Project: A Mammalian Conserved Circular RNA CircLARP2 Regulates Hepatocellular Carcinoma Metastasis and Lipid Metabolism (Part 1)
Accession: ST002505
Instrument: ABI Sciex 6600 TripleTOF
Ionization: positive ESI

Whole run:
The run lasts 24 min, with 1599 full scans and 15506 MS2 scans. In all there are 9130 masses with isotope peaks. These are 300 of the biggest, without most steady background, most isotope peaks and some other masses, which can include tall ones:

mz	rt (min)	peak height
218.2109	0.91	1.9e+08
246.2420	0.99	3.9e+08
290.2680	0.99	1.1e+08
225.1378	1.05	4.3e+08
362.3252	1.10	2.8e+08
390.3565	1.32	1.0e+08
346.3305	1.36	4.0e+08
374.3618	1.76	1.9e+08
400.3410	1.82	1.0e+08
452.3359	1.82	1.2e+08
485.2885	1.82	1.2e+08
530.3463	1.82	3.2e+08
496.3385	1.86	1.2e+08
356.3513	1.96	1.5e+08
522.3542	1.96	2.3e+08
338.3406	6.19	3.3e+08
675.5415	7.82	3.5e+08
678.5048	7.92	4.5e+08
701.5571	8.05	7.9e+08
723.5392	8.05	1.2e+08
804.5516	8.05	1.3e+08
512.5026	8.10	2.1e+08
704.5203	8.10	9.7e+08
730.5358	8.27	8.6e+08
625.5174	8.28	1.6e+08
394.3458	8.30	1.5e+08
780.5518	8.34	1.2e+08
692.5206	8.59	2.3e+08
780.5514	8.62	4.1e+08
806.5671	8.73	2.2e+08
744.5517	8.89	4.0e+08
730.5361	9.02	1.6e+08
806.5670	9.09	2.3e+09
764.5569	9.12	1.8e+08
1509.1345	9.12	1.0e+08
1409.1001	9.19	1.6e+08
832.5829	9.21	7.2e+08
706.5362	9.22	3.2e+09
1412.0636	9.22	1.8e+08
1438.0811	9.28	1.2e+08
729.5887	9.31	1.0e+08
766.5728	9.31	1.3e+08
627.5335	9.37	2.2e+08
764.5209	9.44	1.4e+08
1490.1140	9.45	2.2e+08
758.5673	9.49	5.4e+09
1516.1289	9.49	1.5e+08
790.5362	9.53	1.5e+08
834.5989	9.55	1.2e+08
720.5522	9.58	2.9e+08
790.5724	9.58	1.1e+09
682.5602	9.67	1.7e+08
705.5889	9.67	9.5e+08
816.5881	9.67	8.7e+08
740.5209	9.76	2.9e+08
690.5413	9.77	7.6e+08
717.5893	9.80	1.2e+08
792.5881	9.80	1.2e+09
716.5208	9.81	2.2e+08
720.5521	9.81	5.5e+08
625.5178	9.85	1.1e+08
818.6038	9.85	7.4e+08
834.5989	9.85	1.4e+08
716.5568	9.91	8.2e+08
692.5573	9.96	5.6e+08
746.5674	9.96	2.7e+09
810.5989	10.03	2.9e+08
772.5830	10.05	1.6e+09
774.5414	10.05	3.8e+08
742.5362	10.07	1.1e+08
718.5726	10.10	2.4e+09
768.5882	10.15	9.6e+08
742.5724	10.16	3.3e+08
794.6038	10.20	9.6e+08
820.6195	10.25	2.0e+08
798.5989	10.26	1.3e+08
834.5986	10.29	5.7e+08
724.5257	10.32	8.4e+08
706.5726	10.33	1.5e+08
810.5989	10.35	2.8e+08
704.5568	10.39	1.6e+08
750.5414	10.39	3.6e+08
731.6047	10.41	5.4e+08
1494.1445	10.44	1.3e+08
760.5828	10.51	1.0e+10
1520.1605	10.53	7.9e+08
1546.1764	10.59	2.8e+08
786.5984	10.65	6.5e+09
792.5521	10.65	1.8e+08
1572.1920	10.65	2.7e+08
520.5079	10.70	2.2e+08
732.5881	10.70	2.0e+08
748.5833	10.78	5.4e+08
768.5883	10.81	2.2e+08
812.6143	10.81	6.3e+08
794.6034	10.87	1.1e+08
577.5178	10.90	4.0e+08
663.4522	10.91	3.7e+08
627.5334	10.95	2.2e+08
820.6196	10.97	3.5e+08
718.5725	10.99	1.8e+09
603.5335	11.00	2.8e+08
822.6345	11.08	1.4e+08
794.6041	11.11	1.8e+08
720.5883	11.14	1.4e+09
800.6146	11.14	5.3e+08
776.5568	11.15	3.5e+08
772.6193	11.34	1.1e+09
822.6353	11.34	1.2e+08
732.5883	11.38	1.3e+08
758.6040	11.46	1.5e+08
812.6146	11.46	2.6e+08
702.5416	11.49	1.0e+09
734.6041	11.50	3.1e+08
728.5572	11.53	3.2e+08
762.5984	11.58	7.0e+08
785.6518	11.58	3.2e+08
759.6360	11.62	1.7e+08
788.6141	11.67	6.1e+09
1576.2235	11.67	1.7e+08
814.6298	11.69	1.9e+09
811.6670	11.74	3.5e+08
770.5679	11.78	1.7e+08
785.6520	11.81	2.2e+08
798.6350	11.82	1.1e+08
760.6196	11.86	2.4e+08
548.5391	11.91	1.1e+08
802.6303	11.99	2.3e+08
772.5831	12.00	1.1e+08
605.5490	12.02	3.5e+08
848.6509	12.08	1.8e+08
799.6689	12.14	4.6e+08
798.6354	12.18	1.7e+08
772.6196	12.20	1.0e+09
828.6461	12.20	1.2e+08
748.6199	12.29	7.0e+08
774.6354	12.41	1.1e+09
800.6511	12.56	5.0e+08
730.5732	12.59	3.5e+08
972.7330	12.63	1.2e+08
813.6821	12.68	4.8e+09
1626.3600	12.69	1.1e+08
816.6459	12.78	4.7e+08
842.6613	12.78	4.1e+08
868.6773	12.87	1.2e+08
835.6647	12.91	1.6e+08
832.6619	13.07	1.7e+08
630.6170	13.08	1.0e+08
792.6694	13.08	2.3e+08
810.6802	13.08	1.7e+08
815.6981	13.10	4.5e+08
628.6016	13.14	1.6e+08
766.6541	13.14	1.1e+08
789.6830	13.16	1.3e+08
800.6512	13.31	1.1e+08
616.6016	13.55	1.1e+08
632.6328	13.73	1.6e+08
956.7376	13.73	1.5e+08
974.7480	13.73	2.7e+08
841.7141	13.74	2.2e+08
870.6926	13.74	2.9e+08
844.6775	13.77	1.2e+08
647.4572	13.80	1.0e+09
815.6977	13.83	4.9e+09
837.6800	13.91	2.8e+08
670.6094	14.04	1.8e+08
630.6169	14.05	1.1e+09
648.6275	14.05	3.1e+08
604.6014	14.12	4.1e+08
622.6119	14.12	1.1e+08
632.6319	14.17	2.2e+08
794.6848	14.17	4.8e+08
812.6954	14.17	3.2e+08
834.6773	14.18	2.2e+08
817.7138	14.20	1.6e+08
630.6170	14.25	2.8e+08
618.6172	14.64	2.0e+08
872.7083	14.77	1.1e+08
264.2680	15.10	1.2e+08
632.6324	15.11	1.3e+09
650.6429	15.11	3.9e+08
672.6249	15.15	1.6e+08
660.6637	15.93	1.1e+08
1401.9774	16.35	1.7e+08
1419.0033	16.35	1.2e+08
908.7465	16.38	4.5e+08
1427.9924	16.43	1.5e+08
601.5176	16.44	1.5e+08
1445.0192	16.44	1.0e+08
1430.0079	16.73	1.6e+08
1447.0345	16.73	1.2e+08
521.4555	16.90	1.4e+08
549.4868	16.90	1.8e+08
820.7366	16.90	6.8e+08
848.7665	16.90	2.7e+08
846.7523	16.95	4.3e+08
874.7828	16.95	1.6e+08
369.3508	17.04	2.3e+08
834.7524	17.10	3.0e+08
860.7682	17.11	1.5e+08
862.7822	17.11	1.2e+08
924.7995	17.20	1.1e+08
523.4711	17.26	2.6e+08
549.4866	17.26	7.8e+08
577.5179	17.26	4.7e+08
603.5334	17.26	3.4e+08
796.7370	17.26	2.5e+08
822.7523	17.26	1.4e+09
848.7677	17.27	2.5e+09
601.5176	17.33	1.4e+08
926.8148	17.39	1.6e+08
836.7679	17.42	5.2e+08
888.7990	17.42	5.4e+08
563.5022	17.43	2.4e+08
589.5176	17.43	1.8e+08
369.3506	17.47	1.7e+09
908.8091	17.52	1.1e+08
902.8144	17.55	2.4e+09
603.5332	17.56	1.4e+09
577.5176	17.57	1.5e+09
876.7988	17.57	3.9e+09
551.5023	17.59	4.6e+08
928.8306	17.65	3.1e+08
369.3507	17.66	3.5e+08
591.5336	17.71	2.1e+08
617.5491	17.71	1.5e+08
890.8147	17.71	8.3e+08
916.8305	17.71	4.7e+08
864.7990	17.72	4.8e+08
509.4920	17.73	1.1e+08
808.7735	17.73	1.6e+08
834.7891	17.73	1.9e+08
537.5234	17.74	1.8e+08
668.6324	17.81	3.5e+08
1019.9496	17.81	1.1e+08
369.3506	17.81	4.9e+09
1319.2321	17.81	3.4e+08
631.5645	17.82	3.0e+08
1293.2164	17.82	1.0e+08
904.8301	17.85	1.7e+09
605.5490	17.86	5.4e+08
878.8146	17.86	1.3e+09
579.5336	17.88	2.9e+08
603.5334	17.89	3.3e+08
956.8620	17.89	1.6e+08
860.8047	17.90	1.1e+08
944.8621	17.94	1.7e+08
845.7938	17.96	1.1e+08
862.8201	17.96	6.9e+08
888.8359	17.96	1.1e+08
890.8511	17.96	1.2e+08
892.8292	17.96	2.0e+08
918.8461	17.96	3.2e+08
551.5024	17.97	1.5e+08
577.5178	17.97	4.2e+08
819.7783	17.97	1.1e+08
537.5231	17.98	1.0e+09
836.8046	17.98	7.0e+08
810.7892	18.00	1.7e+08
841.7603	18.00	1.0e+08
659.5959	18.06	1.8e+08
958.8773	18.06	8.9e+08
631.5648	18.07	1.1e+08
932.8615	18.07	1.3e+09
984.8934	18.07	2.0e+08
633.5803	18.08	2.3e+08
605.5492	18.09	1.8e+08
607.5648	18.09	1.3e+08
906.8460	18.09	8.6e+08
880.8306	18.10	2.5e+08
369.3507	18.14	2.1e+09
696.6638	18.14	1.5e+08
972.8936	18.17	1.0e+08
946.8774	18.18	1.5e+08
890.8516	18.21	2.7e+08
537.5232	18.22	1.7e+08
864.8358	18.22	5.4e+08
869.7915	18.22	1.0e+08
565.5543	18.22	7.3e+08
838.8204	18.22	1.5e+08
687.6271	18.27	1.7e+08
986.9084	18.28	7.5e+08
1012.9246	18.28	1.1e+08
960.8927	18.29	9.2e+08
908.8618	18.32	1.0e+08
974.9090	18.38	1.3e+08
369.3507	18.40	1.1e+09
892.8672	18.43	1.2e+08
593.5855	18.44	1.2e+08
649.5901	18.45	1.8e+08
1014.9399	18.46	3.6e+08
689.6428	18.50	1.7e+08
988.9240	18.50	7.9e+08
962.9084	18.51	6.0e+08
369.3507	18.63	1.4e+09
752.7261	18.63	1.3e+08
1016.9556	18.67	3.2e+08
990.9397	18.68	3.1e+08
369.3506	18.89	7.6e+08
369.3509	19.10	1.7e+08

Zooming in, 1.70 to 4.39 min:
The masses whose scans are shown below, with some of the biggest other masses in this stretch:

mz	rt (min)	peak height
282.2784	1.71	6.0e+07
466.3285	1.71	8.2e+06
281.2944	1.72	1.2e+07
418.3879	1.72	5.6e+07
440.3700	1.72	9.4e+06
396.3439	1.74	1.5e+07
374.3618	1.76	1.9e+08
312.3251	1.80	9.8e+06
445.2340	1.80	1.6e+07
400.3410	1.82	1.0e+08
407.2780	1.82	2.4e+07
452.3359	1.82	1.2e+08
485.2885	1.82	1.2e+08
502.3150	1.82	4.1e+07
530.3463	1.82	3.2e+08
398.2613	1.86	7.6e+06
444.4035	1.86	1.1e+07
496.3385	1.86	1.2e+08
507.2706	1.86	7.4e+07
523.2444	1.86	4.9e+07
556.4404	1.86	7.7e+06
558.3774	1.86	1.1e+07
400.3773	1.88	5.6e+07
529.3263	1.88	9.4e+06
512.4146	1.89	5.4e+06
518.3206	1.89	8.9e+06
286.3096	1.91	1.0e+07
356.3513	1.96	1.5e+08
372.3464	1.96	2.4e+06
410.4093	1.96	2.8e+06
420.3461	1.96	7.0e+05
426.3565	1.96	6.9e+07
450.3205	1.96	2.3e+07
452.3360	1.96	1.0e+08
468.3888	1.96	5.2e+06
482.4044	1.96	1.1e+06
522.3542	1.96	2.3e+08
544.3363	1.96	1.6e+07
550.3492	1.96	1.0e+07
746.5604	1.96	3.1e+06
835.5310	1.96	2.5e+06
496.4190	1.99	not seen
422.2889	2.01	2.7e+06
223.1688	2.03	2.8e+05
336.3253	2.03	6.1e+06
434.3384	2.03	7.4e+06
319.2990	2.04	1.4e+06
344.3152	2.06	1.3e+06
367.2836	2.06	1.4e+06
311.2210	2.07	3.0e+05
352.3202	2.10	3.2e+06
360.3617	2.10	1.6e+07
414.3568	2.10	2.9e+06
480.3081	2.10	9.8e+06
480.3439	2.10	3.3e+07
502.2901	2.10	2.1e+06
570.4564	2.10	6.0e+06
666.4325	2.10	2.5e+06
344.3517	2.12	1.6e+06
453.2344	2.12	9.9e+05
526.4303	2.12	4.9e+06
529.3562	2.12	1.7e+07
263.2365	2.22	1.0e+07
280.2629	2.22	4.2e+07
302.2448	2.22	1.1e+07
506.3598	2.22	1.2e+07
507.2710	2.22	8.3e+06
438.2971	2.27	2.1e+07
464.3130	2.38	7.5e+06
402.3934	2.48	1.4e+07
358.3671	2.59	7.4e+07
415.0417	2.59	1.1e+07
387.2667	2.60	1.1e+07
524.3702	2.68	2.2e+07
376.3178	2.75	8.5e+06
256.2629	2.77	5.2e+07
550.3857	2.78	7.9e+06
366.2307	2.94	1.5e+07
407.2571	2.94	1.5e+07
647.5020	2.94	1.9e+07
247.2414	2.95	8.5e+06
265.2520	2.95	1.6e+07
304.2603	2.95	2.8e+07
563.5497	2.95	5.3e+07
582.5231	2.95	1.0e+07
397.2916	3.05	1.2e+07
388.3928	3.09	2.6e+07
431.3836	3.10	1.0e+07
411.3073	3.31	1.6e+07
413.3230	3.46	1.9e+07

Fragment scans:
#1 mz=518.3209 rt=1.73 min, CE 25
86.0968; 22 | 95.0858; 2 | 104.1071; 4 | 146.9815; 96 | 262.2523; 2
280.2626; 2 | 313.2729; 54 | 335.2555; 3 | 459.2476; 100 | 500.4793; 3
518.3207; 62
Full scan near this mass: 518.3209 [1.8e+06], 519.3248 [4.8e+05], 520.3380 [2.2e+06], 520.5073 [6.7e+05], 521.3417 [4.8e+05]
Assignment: A weak lead: LPC 16:0, C24H50NO7P, [M+Na]+. Confidence 0.63.
Peaks: 518.3207 precursor; 459.2476 C21H41NaO7P+; 313.2729 C19H37O3+; 146.9815 C2H5NaO4P+; 104.1071 C5H14NO+; 86.0968 C5H12N+

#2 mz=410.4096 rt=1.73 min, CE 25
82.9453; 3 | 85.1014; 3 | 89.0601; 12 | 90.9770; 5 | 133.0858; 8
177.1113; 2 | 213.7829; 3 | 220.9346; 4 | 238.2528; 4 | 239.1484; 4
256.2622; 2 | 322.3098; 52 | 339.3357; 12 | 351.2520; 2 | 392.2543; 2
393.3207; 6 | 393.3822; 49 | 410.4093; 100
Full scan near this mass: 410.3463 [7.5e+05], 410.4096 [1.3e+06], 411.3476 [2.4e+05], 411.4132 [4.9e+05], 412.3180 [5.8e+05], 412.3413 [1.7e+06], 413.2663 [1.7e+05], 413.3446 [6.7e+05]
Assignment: Likely the lipid FA 18:1 amide of spermidine (C25H51N3O, [M+H]+).

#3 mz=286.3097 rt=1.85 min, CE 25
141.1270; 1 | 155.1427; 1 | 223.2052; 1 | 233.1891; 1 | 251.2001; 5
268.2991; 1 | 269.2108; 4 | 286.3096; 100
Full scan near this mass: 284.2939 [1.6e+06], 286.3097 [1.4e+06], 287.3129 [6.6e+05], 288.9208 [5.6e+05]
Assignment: Mass differences fit H2O to 268.2991.

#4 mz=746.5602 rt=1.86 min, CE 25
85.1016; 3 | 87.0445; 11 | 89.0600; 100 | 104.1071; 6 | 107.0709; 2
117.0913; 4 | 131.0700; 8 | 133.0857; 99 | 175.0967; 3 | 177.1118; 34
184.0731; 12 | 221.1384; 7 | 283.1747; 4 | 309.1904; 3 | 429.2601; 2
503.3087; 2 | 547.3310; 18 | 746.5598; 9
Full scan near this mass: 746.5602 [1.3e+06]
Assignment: Tentative composition C37H80NO13+. Confidence 0.66. Class: Organooxygen compounds.
Peaks: 746.5598 precursor; 547.3310 C24H51O13+; 221.1384 C10H21O5+; 177.1118 C8H17O4+; 133.0857 C6H13O3+; 131.0700 C6H11O3+; 89.0600 C4H9O2+; 87.0445 C4H7O2+
Structure candidates for C37H76O13 [M+NH4]+, most likely first: CCCCCCCCCCCCCOCCOCCOCCOCCOCCOCCOCCOCCOCCOCCOCCOCCO: 0.16; CCCCCCCCCCCC(C)OCCOCCOCCOCCOCCOCCOCCOCCOCCOCCOCCOCCO (in silico): 0.06; other: 0.78

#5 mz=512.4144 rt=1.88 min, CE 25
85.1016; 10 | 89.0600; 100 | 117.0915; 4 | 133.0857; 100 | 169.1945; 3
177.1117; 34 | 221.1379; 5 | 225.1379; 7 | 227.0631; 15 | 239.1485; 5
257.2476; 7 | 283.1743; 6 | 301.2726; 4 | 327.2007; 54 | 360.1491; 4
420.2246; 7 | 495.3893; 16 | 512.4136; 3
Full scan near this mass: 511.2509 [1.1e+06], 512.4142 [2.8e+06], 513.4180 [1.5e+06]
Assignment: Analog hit: Polidocanol | CCCCCCCCCCCCOCCOCCOCCOCCOCCOCCOCCOCCOCCO | [M+NH4]+ | delta -88.0524 | -C4H8O2. 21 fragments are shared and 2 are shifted. So [M+NH4]+ of C26H54O8. The scaffold is a hypothesis.
Peaks: 512.4136 precursor; 495.3893 C26H55O8+; 327.2007 C14H31O8+; 257.2476 C16H33O2+; 239.1485 C10H23O6+; 221.1379 C10H21O5+; 177.1117 C8H17O4+; 169.1945 C12H25+; 133.0857 C6H13O3+; 117.0915 C6H13O2+; 89.0600 C4H9O2+; 85.1016 C6H13+

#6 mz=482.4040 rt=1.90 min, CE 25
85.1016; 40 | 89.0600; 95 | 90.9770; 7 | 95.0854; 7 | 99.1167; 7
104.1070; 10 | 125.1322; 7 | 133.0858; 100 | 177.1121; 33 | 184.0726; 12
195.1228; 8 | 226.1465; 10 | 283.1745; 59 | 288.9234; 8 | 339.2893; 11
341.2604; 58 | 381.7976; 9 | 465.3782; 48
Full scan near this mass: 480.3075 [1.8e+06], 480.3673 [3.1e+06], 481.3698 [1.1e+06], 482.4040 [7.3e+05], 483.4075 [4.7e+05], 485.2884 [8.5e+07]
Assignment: Mass differences fit NH3 to 465.3782. Small ions: 133.0858 C6H13O3+, 125.1322 C9H17+, 104.1070 C5H14NO+, 99.1167 C7H15+, 95.0854 C7H11+, 89.0600 C4H9O2+, 85.1016 C6H13+. Often a marker: 133.0858 (polyethylene glycol unit), 89.0600 (polyethylene glycol unit); isomers are possible.

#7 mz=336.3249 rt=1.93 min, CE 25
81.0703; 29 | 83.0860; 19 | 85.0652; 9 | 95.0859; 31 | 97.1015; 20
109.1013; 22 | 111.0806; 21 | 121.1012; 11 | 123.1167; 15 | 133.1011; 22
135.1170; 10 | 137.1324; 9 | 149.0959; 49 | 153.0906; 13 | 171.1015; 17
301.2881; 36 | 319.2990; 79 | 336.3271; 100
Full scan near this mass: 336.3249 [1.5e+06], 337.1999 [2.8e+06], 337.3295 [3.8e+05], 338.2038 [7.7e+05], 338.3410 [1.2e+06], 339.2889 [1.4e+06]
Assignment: Tentative composition C22H42NO+. Confidence 0.89.
Peaks: 336.3271 precursor; 319.2990 C22H39O+; 149.0959 C10H13O+; 137.1324 C10H17+; 135.1170 C10H15+; 133.1011 C10H13+; 123.1167 C9H15+; 121.1012 C9H13+; 111.0806 C7H11O+; 109.1013 C8H13+; 97.1015 C7H13+; 95.0859 C7H11+; 85.0652 C5H9O+; 83.0860 C6H11+; 81.0703 C6H9+

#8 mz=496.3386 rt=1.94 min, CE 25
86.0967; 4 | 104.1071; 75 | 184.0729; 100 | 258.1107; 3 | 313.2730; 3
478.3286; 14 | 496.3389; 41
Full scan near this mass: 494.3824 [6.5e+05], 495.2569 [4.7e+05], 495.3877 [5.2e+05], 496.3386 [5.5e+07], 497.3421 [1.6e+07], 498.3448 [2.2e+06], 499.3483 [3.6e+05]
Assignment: This mass peaks at the same time as that of scan 1, and the two masses fit one molecule, C24H50NO7P, as [M+Na]+ there and [M+H]+ here. LPC 16:0, C24H50NO7P, [M+H]+; lysophosphatidylcholine by its class-specific fragments.
Peaks: 496.3389 precursor; 478.3286 C24H49NO6P+; 184.0729 C5H15NO4P+; 104.1071 C5H14NO+; 86.0967 C5H12N+

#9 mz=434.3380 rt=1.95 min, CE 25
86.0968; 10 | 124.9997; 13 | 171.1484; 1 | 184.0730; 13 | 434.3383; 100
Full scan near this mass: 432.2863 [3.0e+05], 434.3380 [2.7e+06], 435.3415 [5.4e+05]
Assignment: Ion C23H49NO4P+, likely [M+H]+ of C23H48NO4P; structure open. Confidence 0.82. Class: Organonitrogen compounds.
Peaks: 434.3383 precursor; 184.0730 C5H15NO4P+; 124.9997 C2H6O4P+; 86.0968 C5H12N+

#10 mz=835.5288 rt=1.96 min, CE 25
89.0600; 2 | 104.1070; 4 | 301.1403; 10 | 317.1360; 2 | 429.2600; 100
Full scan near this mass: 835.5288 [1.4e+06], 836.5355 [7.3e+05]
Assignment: Tentative composition C48H76NaO10+. Confidence 0.81.
Peaks: 429.2600 C24H38NaO5+; 301.1403 C16H22NaO4+

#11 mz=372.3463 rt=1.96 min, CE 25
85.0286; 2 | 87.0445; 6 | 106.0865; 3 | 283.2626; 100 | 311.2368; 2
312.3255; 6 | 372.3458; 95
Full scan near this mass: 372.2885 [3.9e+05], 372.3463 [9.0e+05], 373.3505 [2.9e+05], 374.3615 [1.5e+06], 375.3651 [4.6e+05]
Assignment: Tentative composition C22H46NO3+. Confidence 0.81.
Peaks: 372.3458 precursor; 312.3255 C20H42NO+; 283.2626 C18H35O2+; 87.0445 C4H7O2+

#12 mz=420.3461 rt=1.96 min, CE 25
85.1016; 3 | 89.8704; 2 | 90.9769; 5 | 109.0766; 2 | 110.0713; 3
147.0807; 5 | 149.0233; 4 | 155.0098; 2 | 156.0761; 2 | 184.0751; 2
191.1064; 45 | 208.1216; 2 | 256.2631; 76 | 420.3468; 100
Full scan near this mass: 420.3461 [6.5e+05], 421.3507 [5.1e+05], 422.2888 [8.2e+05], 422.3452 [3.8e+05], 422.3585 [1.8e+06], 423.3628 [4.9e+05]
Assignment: No annotation.

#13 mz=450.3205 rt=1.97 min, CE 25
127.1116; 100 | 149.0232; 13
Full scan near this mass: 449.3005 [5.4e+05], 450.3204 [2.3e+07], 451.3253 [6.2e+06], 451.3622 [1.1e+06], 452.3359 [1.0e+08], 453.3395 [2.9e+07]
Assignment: Ion formula C26H44NO5+; adduct and structure open. Confidence 0.95.
Peaks: 149.0232 C8H5O3+; 127.1116 C8H15O+

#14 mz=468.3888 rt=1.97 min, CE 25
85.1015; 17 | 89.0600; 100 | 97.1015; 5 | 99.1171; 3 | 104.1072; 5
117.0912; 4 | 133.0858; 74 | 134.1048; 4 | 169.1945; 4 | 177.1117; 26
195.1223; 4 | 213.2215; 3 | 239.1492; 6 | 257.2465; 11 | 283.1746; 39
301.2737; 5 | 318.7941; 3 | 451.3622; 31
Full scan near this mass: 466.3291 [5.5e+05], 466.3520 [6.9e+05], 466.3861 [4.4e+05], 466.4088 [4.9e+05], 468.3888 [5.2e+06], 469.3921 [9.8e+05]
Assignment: Ion C24H54NO7+, likely [M+NH4]+ of C24H50O7; structure open. Confidence 0.82. Class: Organooxygen compounds.
Peaks: 451.3622 C24H51O7+; 283.1746 C12H27O7+; 239.1492 C10H23O6+; 195.1223 C8H19O5+; 117.0912 C6H13O2+; 97.1015 C7H13+; 85.1015 C6H13+
Structure candidates for C24H50O7 [M+NH4]+, most likely first: Hexaethylene glycol monododecyl ether, CCCCCCCCCCCCOCCOCCOCCOCCOCCOCCO: 0.38; CCCCCCCCCCC(C)OCCOCCOCCOCCOCCOCCO (in silico): 0.05; other: 0.57

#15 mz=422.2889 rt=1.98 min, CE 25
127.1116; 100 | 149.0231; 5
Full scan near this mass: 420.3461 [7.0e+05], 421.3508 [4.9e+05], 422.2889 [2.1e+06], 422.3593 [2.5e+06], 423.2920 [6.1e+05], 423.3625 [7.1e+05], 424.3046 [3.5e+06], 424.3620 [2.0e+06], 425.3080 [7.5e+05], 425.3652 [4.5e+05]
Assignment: Tentative composition C24H40NO5+. Confidence 0.59. The spectrum may be mixed.
Peaks: 149.0231 C8H5O3+; 127.1116 C8H15O+

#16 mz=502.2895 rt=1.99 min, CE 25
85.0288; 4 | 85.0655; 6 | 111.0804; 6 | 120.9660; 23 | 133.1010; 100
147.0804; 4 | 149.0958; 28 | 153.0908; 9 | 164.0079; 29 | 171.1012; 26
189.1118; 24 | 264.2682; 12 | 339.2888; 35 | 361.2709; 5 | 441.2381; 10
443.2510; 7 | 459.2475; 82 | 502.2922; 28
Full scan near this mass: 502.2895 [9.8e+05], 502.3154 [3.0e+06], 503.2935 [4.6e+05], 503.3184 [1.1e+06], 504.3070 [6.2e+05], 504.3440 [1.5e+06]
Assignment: Ion C23H46NNaO7P+, likely [M+Na]+ of C23H46NO7P; structure open. Confidence 0.98. Class: Glycerophospholipids. The spectrum may be mixed.
Peaks: 502.2922 precursor; 459.2475 C21H41NaO7P+; 441.2381 C21H39NaO6P+; 361.2709 C21H38NaO3+; 339.2888 C21H39O3+; 264.2682 C18H34N+; 189.1118 C9H17O4+; 171.1012 C9H15O3+; 164.0079 C2H8NNaO4P+; 153.0908 C9H13O2+; 149.0958 C10H13O+; 147.0804 C10H11O+; 133.1010 C10H13+; 111.0804 C7H11O+; 85.0655 C5H9O+; 85.0288 C4H5O2+

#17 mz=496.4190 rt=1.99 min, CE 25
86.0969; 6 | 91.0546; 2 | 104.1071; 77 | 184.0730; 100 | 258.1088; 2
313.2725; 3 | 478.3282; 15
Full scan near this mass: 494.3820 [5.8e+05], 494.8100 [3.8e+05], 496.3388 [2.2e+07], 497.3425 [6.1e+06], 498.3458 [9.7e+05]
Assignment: Small ions: 104.1071 C5H14NO+, 86.0969 C5H12N+. Often a marker: 104.1071 (choline); isomers are possible.

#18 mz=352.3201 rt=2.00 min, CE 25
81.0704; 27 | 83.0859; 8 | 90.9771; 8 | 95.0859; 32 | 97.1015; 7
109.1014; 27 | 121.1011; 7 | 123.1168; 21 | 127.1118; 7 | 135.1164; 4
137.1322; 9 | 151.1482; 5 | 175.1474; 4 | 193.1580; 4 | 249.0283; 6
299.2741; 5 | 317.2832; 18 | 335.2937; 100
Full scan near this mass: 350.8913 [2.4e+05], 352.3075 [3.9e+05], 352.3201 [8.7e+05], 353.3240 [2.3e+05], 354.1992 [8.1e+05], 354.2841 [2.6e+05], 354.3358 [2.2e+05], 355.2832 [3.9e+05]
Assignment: Ion C22H42NO2+, likely [M+NH4]+ of C22H38O2; structure open. Confidence 0.87. Class: Fatty Acyls.
Peaks: 335.2937 C22H39O2+; 317.2832 C22H37O+; 299.2741 C22H35+; 193.1580 C13H21O+; 175.1474 C13H19+; 151.1482 C11H19+; 137.1322 C10H17+; 135.1164 C10H15+; 127.1118 C8H15O+; 123.1168 C9H15+; 121.1011 C9H13+; 109.1014 C8H13+; 97.1015 C7H13+; 95.0859 C7H11+; 83.0859 C6H11+; 81.0704 C6H9+

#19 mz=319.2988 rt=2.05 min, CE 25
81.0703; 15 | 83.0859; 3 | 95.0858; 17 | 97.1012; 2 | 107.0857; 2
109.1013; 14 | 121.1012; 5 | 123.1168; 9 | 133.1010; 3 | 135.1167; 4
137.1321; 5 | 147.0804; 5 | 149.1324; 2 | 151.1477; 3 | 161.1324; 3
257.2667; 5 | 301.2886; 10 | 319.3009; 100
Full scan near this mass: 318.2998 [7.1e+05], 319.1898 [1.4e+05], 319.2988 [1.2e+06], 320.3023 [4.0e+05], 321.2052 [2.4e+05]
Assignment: Appears at about the same time as scan 7, whose fragments include this mass, so it may be a piece broken off in the ion source. Without that clue: Ion formula C22H39O+; adduct and structure open. Confidence 1.00. Class: Fatty Acyls.
Peaks: 319.3009 precursor; 301.2886 C22H37+; 161.1324 C12H17+; 151.1477 C11H19+; 149.1324 C11H17+; 137.1321 C10H17+; 135.1167 C10H15+; 133.1010 C10H13+; 123.1168 C9H15+; 121.1012 C9H13+; 109.1013 C8H13+; 107.0857 C8H11+; 97.1012 C7H13+; 95.0858 C7H11+; 83.0859 C6H11+; 81.0703 C6H9+

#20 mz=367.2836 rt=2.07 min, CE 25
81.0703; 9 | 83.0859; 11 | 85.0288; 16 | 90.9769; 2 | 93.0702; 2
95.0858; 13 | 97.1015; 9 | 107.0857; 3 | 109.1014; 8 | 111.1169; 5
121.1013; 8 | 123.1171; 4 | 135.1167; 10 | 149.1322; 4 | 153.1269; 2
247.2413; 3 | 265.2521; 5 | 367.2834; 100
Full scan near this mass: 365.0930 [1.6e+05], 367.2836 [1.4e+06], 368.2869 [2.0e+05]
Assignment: Ion formula C22H39O4+; adduct and structure open. Confidence 0.99.
Peaks: 367.2834 precursor; 265.2521 C18H33O+; 247.2413 C18H31+; 153.1269 C10H17O+; 149.1322 C11H17+; 135.1167 C10H15+; 123.1171 C9H15+; 121.1013 C9H13+; 111.1169 C8H15+; 109.1014 C8H13+; 107.0857 C8H11+; 97.1015 C7H13+; 95.0858 C7H11+; 93.0702 C7H9+; 85.0288 C4H5O2+; 83.0859 C6H11+; 81.0703 C6H9+

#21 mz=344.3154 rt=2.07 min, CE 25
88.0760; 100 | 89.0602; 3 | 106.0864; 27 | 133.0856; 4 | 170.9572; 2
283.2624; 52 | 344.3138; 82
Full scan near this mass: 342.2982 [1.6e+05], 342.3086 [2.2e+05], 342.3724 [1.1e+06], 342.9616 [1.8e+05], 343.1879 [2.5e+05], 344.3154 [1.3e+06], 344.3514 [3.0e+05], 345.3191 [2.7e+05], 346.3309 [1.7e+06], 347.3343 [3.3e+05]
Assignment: Ion C20H42NO3+, likely [M+H]+ of C20H41NO3; structure open. Confidence 0.98.
Peaks: 344.3138 precursor; 106.0864 C4H12NO2+; 88.0760 C4H10NO+
Structure candidates for C20H41NO3 [M+H]+, most likely first: N,N-bis(2-hydroxyethyl)hexadecanamide, CCCCCCCCCCCCCCCC(=O)N(CCO)CCO: 0.22; 2-(2-hydroxyethylamino)ethyl hexadecanoate, CCCCCCCCCCCCCCCC(=O)OCCNCCO (in silico): 0.04; other: 0.74

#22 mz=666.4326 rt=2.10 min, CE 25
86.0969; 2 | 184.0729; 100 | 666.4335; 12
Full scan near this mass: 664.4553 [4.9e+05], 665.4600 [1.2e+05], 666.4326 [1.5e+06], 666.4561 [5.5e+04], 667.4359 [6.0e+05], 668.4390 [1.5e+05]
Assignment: Ion formula C33H65NO10P+; adduct and structure open. Confidence 0.95. Class: Glycerophospholipids.
Peaks: 666.4335 precursor; 184.0729 C5H15NO4P+

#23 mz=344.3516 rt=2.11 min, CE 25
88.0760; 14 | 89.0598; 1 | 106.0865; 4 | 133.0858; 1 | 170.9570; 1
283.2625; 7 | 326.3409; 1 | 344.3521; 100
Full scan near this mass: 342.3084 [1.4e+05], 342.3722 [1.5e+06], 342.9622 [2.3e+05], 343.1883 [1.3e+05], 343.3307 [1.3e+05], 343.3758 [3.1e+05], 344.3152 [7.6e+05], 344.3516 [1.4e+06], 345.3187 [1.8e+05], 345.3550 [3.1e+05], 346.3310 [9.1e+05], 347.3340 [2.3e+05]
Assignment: Ion formula C21H46NO2+; adduct and structure open. Confidence 0.99.
Peaks: 344.3521 precursor; 326.3409 C21H44NO+

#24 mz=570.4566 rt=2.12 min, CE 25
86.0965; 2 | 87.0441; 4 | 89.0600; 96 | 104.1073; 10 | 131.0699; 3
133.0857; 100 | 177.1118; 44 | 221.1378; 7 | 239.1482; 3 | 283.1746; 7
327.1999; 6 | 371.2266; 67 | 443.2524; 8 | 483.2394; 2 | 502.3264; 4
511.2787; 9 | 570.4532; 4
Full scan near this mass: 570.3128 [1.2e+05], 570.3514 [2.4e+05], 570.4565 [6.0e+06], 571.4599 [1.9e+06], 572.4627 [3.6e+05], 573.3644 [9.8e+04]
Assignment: Ion C29H64NO9+, likely [M+NH4]+ of C29H60O9; structure open. Confidence 0.94. Class: Organooxygen compounds.
Peaks: 570.4532 precursor; 371.2266 C16H35O9+; 283.1746 C12H27O7+; 221.1378 C10H21O5+; 177.1118 C8H17O4+; 133.0857 C6H13O3+; 89.0600 C4H9O2+; 87.0441 C4H7O2+
Structure candidates for C29H60O9 [M+NH4]+, most likely first: CCCCCCCCCCCC(C)OCCOCCOCCOCCOCCOCCOCCOCCO: 0.26; CCCCCCCCCCCCCOCCOCCOCCOCCOCCOCCOCCOCCO: 0.14; CCCCCCCCCCC(CC)OCCOCCOCCOCCOCCOCCOCCOCCO (in silico): 0.04; CCCCCCC(CCCCCC)OCCOCCOCCOCCOCCOCCOCCOCCO (in silico): 0.03; other: 0.53

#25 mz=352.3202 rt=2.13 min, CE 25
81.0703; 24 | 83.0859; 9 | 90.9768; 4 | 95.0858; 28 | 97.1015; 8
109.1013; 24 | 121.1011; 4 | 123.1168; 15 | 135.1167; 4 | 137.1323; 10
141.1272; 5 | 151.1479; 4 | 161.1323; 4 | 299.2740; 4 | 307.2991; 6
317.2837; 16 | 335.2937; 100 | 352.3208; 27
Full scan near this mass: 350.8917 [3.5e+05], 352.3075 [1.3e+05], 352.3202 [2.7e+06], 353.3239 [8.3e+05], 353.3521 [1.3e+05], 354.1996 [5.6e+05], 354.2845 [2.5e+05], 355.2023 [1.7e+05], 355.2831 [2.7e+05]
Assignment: Ion formula C22H42NO2+; adduct and structure open. Confidence 0.99.
Peaks: 352.3208 precursor; 335.2937 C22H39O2+; 317.2837 C22H37O+; 307.2991 C21H39O+; 299.2740 C22H35+; 161.1323 C12H17+; 151.1479 C11H19+; 141.1272 C9H17O+; 137.1323 C10H17+; 135.1167 C10H15+; 123.1168 C9H15+; 121.1011 C9H13+; 109.1013 C8H13+; 97.1015 C7H13+; 95.0858 C7H11+; 83.0859 C6H11+; 81.0703 C6H9+

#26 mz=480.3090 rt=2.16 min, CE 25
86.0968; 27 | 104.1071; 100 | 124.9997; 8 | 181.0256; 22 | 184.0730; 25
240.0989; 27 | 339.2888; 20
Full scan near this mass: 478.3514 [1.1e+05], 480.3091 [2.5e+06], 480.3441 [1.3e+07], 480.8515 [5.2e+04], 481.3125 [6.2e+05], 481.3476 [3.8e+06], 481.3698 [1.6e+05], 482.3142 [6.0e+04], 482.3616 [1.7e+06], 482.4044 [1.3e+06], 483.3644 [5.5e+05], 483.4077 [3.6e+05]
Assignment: Elutes with scan 16, and together they fit one molecule, C23H46NO7P, as [M+Na]+ there and [M+H]+ here. The ion is then C23H47NO7P+.
Peaks: 339.2888 C21H39O3+; 240.0989 C8H19NO5P+; 184.0730 C5H15NO4P+; 181.0256 C5H10O5P+; 124.9997 C2H6O4P+; 104.1071 C5H14NO+; 86.0968 C5H12N+

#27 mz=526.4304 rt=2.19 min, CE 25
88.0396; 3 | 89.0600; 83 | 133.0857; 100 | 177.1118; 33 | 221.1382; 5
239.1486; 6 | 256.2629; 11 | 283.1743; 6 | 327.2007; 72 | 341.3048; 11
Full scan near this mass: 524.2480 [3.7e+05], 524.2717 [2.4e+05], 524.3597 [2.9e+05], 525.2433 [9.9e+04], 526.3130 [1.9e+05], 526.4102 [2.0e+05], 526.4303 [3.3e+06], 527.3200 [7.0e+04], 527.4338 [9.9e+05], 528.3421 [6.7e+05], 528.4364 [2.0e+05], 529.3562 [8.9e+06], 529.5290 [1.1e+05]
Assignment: Ion C27H60NO8+, likely [M+NH4]+ of C27H56O8; structure open. Confidence 0.98. Class: Organooxygen compounds.
Peaks: 327.2007 C14H31O8+; 256.2629 C16H34NO+; 239.1486 C10H23O6+
Structure candidates for C27H56O8 [M+NH4]+, most likely first: CCCCCCCCCCCCCOCCOCCOCCOCCOCCOCCOCCO: 0.19; CCCCCCCCCCCC(C)OCCOCCOCCOCCOCCOCCOCCO (in silico): 0.10; other: 0.71

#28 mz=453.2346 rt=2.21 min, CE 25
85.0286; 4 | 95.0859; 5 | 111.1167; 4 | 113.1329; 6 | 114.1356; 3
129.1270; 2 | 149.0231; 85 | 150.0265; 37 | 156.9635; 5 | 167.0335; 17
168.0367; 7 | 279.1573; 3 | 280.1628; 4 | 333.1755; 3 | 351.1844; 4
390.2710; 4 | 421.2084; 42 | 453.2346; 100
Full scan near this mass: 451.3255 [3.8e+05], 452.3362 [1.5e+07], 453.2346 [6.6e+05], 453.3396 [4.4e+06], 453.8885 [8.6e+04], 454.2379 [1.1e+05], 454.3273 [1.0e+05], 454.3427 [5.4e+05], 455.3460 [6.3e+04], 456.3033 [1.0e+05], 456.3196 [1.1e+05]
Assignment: Small ions: 149.0231 C8H5O3+, 113.1329 C8H17+, 95.0859 C7H11+. Often a marker: 149.0231 (phthalate); isomers are possible. The spectrum may be mixed.

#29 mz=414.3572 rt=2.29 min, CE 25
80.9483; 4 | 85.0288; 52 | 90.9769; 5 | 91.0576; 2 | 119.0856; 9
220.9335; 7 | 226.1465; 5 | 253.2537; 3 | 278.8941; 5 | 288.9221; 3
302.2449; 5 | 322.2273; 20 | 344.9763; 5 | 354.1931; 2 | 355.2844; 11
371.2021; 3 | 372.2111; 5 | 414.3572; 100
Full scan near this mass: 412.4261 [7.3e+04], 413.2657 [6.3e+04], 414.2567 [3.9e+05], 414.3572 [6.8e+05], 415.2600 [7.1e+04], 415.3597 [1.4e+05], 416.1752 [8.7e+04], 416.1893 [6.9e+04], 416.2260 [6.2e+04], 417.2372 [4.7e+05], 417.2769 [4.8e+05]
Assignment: Ion formula C24H48NO4+; adduct and structure open. Confidence 0.99. Class: Fatty Acyls.
Peaks: 414.3572 precursor; 355.2844 C21H39O4+; 253.2537 C17H33O+; 119.0856 C9H11+; 85.0288 C4H5O2+

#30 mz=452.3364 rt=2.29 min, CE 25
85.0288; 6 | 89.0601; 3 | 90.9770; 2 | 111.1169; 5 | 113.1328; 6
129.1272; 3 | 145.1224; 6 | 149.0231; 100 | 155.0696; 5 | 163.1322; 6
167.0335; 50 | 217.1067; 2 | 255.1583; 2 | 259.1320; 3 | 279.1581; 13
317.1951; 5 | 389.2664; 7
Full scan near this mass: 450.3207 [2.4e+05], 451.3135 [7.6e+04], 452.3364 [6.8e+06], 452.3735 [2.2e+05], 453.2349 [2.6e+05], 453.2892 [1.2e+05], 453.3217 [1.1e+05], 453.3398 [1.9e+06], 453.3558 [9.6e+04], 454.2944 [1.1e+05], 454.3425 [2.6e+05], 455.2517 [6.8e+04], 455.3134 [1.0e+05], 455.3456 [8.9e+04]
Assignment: Ion C26H46NO5+, likely [M+NH4]+ of C26H42O5; structure open. Confidence 0.95.
Peaks: 167.0335 C8H7O4+; 163.1322 C8H19O3+; 155.0696 C8H11O3+; 149.0231 C8H5O3+; 145.1224 C8H17O2+; 113.1328 C8H17+; 111.1169 C8H15+; 85.0288 C4H5O2+

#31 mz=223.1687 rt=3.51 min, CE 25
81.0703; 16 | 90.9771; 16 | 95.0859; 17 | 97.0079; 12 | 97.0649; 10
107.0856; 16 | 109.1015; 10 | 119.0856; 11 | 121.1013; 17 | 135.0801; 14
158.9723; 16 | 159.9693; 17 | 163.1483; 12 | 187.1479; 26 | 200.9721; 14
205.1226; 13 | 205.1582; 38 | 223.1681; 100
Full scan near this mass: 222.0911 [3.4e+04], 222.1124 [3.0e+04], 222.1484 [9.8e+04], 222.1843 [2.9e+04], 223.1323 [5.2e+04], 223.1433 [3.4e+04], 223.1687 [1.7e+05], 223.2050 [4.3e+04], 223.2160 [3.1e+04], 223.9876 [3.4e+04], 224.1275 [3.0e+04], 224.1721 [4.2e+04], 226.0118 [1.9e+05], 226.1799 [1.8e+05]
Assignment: Ion formula C14H23O2+; adduct and structure open. Confidence 0.98.
Peaks: 223.1681 precursor; 205.1582 C14H21O+; 187.1479 C14H19+; 163.1483 C12H19+; 135.0801 C9H11O+; 121.1013 C9H13+; 119.0856 C9H11+; 109.1015 C8H13+; 107.0856 C8H11+; 97.0649 C6H9O+; 95.0859 C7H11+; 81.0703 C6H9+

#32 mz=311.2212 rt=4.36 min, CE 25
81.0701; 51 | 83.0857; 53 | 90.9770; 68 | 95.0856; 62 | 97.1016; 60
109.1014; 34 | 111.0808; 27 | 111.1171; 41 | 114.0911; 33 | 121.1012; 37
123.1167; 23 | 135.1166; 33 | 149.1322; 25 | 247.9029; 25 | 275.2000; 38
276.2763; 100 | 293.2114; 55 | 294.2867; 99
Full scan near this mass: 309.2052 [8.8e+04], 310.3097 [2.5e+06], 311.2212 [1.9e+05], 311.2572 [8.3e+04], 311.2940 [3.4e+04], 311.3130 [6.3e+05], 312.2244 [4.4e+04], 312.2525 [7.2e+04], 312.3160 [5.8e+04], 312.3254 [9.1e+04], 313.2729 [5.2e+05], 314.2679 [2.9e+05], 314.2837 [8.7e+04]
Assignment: Ion formula C18H31O4+; adduct and structure open. A better scan would help confirm this. Confidence 0.96. The spectrum may be mixed.
Peaks: 293.2114 C18H29O3+; 275.2000 C18H27O2+; 149.1322 C11H17+; 135.1166 C10H15+; 123.1167 C9H15+; 121.1012 C9H13+; 111.1171 C8H15+; 111.0808 C7H11O+; 109.1014 C8H13+; 97.1016 C7H13+; 95.0856 C7H11+; 83.0857 C6H11+; 81.0701 C6H9+

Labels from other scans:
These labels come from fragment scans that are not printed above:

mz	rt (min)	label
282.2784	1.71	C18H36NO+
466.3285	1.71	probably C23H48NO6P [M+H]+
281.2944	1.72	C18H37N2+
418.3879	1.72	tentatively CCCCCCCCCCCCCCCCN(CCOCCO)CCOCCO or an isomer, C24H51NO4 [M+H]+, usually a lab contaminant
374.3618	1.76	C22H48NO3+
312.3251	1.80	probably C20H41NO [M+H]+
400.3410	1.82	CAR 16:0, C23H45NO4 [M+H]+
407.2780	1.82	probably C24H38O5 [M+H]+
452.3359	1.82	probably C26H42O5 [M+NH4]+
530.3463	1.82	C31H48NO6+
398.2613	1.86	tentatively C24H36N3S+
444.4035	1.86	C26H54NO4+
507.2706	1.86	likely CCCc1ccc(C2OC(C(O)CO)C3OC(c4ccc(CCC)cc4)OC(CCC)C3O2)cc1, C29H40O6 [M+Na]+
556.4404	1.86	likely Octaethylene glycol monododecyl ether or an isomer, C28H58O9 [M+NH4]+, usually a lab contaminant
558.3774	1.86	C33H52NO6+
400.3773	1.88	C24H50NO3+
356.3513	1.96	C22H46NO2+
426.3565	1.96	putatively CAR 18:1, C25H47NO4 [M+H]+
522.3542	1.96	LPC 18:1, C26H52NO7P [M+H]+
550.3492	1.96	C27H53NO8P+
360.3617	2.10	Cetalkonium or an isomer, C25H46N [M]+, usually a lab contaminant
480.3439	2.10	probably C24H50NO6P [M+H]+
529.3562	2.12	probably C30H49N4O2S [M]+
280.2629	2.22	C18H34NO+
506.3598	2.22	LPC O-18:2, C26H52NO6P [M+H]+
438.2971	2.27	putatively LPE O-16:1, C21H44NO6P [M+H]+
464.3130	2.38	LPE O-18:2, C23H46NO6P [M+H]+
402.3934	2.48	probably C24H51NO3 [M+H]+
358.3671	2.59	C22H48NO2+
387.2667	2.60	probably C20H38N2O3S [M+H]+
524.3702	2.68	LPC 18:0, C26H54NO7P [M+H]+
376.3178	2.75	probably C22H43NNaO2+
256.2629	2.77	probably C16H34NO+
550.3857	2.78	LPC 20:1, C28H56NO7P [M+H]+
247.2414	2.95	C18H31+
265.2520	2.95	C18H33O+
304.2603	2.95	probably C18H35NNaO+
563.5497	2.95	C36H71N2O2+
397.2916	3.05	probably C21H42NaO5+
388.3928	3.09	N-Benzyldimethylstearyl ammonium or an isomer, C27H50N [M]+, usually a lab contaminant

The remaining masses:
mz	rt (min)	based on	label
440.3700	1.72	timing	probably [M+Na]+ of the molecule that gives 418.3879 (tentatively CCCCCCCCCCCCCCCCN(CCOCCO)CCOCCO or an isomer), usually a lab contaminant
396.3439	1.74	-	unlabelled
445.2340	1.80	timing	probably [M+K]+ of the molecule that gives 407.2780 (C24H38O5)
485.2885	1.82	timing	probably [M+H]+ of the molecule that gives 507.2706 (C29H40O6)
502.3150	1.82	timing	probably [M+NH4]+ of the molecule that gives 507.2706 (C29H40O6)
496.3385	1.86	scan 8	LPC 16:0, C24H50NO7P [M+H]+
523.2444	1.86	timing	probably [M+K]+ of the molecule that gives 507.2706 (C29H40O6)
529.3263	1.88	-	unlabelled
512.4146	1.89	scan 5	probably C26H54O8 [M+NH4]+
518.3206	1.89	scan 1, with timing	probably [M+Na]+ of the molecule that gives 496.3385 (LPC 16:0)
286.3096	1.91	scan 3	unlabelled
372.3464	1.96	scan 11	tentatively C22H46NO3+
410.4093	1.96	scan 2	likely FA 18:1 amide of spermidine, C25H51N3O [M+H]+
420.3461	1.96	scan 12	unlabelled
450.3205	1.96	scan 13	C26H44NO5+
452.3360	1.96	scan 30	probably C26H42O5 [M+NH4]+
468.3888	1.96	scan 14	probably C24H50O7 [M+NH4]+
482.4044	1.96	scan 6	unlabelled
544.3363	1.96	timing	probably [M+Na]+ of the molecule that gives 522.3542 (LPC 18:1)
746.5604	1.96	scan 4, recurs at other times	tentatively C37H80NO13+ (perhaps background, or a peak's tail)
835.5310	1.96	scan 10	tentatively C48H76NaO10+
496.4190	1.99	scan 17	unlabelled
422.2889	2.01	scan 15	tentatively C24H40NO5+ (the spectrum may be mixed)
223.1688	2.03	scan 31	C14H23O2+
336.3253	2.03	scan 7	tentatively C22H42NO+
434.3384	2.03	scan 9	probably C23H48NO4P [M+H]+
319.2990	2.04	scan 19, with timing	C22H39O+, probably an in-source fragment of the molecule that gives 336.3253 (tentatively C22H42NO+)
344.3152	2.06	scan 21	probably C20H41NO3 [M+H]+
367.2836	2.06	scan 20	C22H39O4+
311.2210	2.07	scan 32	probably C18H31O4+ (the spectrum may be mixed)
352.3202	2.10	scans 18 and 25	probably C22H38O2 [M+NH4]+
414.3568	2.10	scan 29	C24H48NO4+
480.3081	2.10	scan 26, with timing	probably [M+H]+ of the molecule that gives 502.2901 (C23H46NO7P)
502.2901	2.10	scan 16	probably C23H46NO7P [M+Na]+ (the spectrum may be mixed)
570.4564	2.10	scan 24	probably C29H60O9 [M+NH4]+
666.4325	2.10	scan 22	C33H65NO10P+
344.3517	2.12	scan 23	C21H46NO2+
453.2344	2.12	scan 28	unlabelled
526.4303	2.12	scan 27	probably C27H56O8 [M+NH4]+
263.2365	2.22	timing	probably [M+H-NH3]+ of the molecule that gives 280.2629 (C18H33NO)
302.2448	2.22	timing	probably [M+Na]+ of the molecule that gives 280.2629 (C18H33NO)
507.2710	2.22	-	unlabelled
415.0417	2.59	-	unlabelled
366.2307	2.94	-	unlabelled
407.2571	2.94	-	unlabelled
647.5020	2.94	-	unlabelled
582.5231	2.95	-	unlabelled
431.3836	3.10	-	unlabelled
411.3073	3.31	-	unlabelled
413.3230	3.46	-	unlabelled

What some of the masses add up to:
- At 1.72 min, 2 masses probably come from one molecule, tentatively CCCCCCCCCCCCCCCCN(CCOCCO)CCOCCO or an isomer (C24H51NO4), usually a lab contaminant: 418.3879 [M+H]+ and 440.3700 [M+Na]+.
- At 1.82 min, 2 masses probably come from one molecule, C24H38O5: 407.2780 [M+H]+ and 445.2340 [M+K]+.
- At 1.86 min, 2 masses probably come from one molecule, LPC 16:0 (C24H50NO7P): 496.3385 [M+H]+ and 518.3206 [M+Na]+.
- At 1.86 min, 4 masses probably come from one molecule, likely CCCc1ccc(C2OC(C(O)CO)C3OC(c4ccc(CCC)cc4)OC(CCC)C3O2)cc1 (C29H40O6): 507.2706 [M+Na]+, 485.2885 [M+H]+, 502.3150 [M+NH4]+ and 523.2444 [M+K]+.
- At 1.96 min, 2 masses probably come from one molecule, LPC 18:1 (C26H52NO7P): 522.3542 [M+H]+ and 544.3363 [M+Na]+.
- At 2.10 min, 2 masses probably come from one molecule, C23H46NO7P: 502.2901 [M+Na]+ and 480.3081 [M+H]+.
- At 2.22 min, 3 masses probably come from one molecule, C18H33NO: 280.2629 [M+H]+, 302.2448 [M+Na]+ and 263.2365 [M+H-NH3]+.